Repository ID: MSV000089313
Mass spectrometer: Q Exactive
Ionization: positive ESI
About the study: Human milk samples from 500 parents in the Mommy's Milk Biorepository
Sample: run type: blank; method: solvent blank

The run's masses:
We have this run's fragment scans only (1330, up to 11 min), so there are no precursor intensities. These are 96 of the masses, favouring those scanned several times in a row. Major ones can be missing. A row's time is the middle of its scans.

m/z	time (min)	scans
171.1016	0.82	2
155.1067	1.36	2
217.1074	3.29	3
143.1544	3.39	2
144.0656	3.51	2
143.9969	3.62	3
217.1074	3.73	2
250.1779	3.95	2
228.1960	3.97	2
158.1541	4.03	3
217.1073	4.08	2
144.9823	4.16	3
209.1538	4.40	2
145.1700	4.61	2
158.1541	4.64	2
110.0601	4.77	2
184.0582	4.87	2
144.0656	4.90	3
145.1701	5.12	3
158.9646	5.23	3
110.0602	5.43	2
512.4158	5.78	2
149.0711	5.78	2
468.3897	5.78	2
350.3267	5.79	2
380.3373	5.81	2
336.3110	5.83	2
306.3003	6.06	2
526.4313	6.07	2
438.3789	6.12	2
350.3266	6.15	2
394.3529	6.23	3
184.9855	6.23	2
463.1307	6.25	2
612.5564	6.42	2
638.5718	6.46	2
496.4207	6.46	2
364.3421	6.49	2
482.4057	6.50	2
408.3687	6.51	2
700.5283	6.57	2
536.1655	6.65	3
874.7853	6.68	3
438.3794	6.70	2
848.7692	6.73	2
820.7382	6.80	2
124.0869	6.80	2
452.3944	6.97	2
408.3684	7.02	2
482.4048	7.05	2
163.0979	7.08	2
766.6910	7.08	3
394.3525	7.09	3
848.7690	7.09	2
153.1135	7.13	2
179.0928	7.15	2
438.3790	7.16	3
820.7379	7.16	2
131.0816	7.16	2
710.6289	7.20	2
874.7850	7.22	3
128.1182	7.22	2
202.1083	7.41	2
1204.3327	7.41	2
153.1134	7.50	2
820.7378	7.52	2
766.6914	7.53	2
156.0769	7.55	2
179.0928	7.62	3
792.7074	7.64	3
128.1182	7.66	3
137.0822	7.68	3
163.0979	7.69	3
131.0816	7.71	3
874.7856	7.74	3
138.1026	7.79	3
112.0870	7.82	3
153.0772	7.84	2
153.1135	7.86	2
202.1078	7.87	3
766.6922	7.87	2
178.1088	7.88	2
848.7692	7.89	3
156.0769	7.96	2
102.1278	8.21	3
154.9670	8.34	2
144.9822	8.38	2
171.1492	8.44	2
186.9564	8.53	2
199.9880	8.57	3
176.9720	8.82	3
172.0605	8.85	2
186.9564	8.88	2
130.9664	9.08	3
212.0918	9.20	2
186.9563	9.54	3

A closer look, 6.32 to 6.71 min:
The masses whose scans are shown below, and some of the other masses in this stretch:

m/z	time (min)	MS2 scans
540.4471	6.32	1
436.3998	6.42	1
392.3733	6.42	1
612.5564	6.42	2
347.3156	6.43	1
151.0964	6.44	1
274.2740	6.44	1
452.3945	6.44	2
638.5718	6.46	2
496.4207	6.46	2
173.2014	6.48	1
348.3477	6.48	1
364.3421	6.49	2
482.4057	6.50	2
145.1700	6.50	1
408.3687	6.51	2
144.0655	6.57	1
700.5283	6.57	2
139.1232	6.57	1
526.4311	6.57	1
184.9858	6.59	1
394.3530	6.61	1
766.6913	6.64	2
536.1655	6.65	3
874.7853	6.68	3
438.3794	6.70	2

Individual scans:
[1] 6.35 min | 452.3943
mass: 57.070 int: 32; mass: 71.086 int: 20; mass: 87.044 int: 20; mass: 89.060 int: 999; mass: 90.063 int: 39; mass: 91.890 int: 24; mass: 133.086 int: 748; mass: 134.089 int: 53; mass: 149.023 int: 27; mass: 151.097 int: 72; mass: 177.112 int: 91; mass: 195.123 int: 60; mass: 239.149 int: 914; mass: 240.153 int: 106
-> [M+NH4]+ of C24H50O6; probably CCCCCCCCCCCCCCOCCOCCOCCOCCOCCO or a near isomer. (p = 0.74).
Peaks: 151.097 C6H15O4+; 195.123 C8H19O5+; 239.149 C10H23O6+

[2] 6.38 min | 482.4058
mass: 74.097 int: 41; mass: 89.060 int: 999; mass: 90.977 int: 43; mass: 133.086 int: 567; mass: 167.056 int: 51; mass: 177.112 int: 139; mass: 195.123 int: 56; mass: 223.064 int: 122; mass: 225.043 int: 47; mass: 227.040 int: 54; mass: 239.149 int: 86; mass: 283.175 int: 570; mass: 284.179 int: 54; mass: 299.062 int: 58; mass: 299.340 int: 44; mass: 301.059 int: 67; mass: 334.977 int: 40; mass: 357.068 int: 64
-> Ion C25H56NO7+, likely [M+NH4]+ of C25H52O7; structure open. (p = 0.89). Likely class: Organooxygen compounds.
Candidates for C25H52O7 [M+NH4]+, with the chance of each: CCCCCCCCCCCCCOCCOCCOCCOCCOCCOCCO, p=28%; CCCCCCCCCCCC(C)OCCOCCOCCOCCOCCOCCO (in silico), p=6%; something else, p=66%
Peaks: 167.056 C5H11O6+; 195.123 C8H19O5+; 239.149 C10H23O6+; 283.175 C12H27O7+ (loss of C13H29N)

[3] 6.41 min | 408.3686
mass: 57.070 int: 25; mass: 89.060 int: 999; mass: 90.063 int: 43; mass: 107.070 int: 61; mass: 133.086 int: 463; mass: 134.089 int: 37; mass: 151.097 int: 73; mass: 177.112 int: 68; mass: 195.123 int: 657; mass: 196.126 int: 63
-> Tentatively 2-[2-[2-(2-tetradecoxyethoxy)ethoxy]ethoxy]ethanol, CCCCCCCCCCCCCCOCCOCCOCCOCCO or a related isomer (C22H46O5, [M+NH4]+). (p = 0.65).
Peaks: 107.070 C4H11O3+; 151.097 C6H15O4+; 195.123 C8H19O5+

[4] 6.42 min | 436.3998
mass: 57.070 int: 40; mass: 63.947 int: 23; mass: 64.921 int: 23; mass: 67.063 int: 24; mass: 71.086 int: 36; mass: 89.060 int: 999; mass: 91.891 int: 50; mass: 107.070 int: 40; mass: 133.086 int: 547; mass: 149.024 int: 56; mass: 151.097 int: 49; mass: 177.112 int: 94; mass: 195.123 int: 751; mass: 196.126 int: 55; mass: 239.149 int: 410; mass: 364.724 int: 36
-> [M+NH4]+ of C24H50O5; probably 2-[2-[2-(2-hexadecoxyethoxy)ethoxy]ethoxy]ethanol, CCCCCCCCCCCCCCCCOCCOCCOCCOCCO or a near isomer. (p = 0.70).
Peaks: 151.097 C6H15O4+; 195.123 C8H19O5+

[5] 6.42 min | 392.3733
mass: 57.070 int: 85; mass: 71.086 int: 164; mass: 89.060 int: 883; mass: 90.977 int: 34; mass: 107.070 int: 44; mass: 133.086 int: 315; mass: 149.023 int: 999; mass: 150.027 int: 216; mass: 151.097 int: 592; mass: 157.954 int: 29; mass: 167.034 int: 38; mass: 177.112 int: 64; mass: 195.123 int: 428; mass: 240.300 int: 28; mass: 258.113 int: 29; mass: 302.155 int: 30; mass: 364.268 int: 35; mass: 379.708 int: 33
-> Tentative composition C22H50NO4+. (p = 0.66).
Peaks: 57.070 C4H9+; 71.086 C5H11+; 107.070 C4H11O3+; 151.097 C6H15O4+

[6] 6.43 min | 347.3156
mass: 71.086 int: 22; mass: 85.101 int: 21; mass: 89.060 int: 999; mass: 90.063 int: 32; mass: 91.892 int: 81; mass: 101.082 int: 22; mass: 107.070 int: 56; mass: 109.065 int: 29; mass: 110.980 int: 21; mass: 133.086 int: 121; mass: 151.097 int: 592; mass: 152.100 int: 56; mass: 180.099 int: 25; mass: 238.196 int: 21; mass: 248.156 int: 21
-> [M+H]+ of C20H42O4; probably 2-[2-(2-tetradecoxyethoxy)ethoxy]ethanol, CCCCCCCCCCCCCCOCCOCCOCCO or a near isomer. (p = 0.74). Likely class: Organooxygen compounds.
Peaks: 107.070 C4H11O3+; 151.097 C6H15O4+ (loss of C14H28)

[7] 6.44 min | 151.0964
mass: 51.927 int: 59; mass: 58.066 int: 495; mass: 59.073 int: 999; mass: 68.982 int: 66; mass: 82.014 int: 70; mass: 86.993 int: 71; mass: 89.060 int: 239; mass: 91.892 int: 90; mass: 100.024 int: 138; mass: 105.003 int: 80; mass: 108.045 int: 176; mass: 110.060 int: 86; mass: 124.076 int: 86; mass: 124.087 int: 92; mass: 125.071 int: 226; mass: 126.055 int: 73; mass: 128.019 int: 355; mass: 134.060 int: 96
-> Tentative composition C6H15O4+. Much of the strong signal is not assigned to this ion.

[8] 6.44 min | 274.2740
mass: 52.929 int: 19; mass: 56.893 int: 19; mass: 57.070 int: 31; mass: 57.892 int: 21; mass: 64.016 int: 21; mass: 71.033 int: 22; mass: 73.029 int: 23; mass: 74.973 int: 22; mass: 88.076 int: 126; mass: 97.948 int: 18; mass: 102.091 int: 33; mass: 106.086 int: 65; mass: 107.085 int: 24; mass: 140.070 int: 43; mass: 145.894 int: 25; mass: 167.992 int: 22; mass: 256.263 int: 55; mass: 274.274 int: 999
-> Tentatively Lauryldiethanolamine, CCCCCCCCCCCCN(CCO)CCO or a related isomer (C16H35NO2, [M+H]+). (p = 0.63).
Candidates, with the chance of each: Lauryldiethanolamine, CCCCCCCCCCCCN(CCO)CCO as [M+H]+, p=43%; Palmitic acid, CCCCCCCCCCCCCCCC(=O)O as [M+NH4]+, p=23%; something else, p=34%
Peaks: 57.070 C4H9+; 73.029 C3H5O2+; 88.076 C4H10NO+ (loss of C12H26O); 102.091 C5H12NO+ (loss of C11H24O); 106.086 C4H12NO2+ (loss of C12H24); 107.085 C8H11+; 256.263 C16H34NO+ (loss of H2O); 274.274 precursor

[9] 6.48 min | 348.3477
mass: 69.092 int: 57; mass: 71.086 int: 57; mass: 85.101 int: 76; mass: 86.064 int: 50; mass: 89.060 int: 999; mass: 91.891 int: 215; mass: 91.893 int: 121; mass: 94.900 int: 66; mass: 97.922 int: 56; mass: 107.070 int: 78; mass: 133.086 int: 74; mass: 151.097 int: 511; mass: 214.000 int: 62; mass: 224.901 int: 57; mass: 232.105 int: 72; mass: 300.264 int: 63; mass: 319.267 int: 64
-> Ion C20H46NO3+, likely [M+NH4]+ of C20H42O3; structure open. (p = 0.79).
Candidates for C20H42O3 [M+NH4]+, with the chance of each: 2-(2-hexadecoxyethoxy)ethanol, CCCCCCCCCCCCCCCCOCCOCCO, p=27%; 1-[2-(2-hexoxyethoxy)ethoxy]decane, CCCCCCCCCCOCCOCCOCCCCCC, p=4%; something else, p=69%
Peaks: 71.086 C5H11+; 85.101 C6H13+; 107.070 C4H11O3+

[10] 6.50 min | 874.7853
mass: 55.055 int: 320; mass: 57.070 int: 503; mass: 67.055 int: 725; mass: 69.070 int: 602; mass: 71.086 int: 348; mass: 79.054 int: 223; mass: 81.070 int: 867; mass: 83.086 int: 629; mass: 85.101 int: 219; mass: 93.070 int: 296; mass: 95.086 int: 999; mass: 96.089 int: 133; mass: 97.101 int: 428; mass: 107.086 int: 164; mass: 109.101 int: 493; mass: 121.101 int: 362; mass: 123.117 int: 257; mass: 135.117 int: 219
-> Tentative composition C55H104NO6+.
Peaks: 55.055 C4H7+; 57.070 C4H9+; 67.055 C5H7+; 69.070 C5H9+; 71.086 C5H11+; 79.054 C6H7+; 81.070 C6H9+; 83.086 C6H11+; 85.101 C6H13+; 93.070 C7H9+; 95.086 C7H11+; 97.101 C7H13+; 107.086 C8H11+; 109.101 C8H13+; 121.101 C9H13+; 123.117 C9H15+; 135.117 C10H15+

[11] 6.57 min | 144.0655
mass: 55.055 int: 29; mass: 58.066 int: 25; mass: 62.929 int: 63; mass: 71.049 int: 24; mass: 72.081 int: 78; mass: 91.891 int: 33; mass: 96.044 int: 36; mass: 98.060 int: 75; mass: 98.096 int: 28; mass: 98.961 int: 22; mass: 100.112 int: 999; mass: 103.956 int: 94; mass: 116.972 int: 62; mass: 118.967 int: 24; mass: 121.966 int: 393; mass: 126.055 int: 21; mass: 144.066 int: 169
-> The ion is C6H10NO3+. This ion alone may not settle the call. Much of the strong signal is not assigned to this ion.

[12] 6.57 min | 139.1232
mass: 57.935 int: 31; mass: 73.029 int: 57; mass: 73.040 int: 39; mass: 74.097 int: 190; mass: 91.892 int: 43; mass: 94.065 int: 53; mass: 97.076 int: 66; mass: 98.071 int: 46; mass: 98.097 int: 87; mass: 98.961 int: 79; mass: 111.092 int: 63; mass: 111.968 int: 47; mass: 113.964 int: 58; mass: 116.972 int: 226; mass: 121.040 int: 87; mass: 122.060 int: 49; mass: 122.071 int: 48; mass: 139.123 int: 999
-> Tentative composition C8H15N2+.

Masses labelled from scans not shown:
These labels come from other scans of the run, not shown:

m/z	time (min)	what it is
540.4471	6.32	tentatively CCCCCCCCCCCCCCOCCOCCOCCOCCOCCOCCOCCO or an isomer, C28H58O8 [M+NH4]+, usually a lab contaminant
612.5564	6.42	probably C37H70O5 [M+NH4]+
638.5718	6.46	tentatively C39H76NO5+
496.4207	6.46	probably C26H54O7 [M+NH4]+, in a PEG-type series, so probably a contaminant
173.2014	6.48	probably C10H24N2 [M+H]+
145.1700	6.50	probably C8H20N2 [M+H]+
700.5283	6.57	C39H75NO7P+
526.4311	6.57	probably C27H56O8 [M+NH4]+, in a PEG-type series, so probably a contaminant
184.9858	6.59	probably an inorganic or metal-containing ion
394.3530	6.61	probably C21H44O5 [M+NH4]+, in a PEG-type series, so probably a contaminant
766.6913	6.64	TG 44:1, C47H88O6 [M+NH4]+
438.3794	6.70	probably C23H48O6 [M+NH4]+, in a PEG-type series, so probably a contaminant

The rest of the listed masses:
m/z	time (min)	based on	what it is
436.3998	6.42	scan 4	likely 2-[2-[2-(2-hexadecoxyethoxy)ethoxy]ethoxy]ethanol or an isomer, C24H50O5 [M+NH4]+, usually a lab contaminant
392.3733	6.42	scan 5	tentatively C22H50NO4+
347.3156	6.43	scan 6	likely 2-[2-(2-tetradecoxyethoxy)ethoxy]ethanol or an isomer, C20H42O4 [M+H]+, usually a lab contaminant
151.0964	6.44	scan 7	tentatively C6H15O4+ (the spectrum may be mixed)
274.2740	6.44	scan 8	tentatively Lauryldiethanolamine or an isomer, C16H35NO2 [M+H]+, usually a lab contaminant
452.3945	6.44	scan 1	likely CCCCCCCCCCCCCCOCCOCCOCCOCCOCCO or an isomer, C24H50O6 [M+NH4]+, usually a lab contaminant
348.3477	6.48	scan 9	probably C20H42O3 [M+NH4]+
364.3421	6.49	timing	probably [M+NH4]+ of the molecule that gives 347.3156 (likely 2-[2-(2-tetradecoxyethoxy)ethoxy]ethanol or an isomer), usually a lab contaminant
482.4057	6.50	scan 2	probably C25H52O7 [M+NH4]+, in a PEG-type series, so probably a contaminant
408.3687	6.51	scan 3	tentatively 2-[2-[2-(2-tetradecoxyethoxy)ethoxy]ethoxy]ethanol or an isomer, C22H46O5 [M+NH4]+, usually a lab contaminant
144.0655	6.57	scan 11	probably C6H10NO3+ (the spectrum may be mixed)
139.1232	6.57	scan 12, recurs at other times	tentatively C8H15N2+ (perhaps background, or a peak's tail)
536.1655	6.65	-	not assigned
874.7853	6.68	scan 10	tentatively C55H104NO6+

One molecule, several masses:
- At 6.43 min, 2 masses probably come from one molecule, likely 2-[2-(2-tetradecoxyethoxy)ethoxy]ethanol or an isomer (C20H42O4), usually a lab contaminant: 347.3156 [M+H]+ and 364.3421 [M+NH4]+.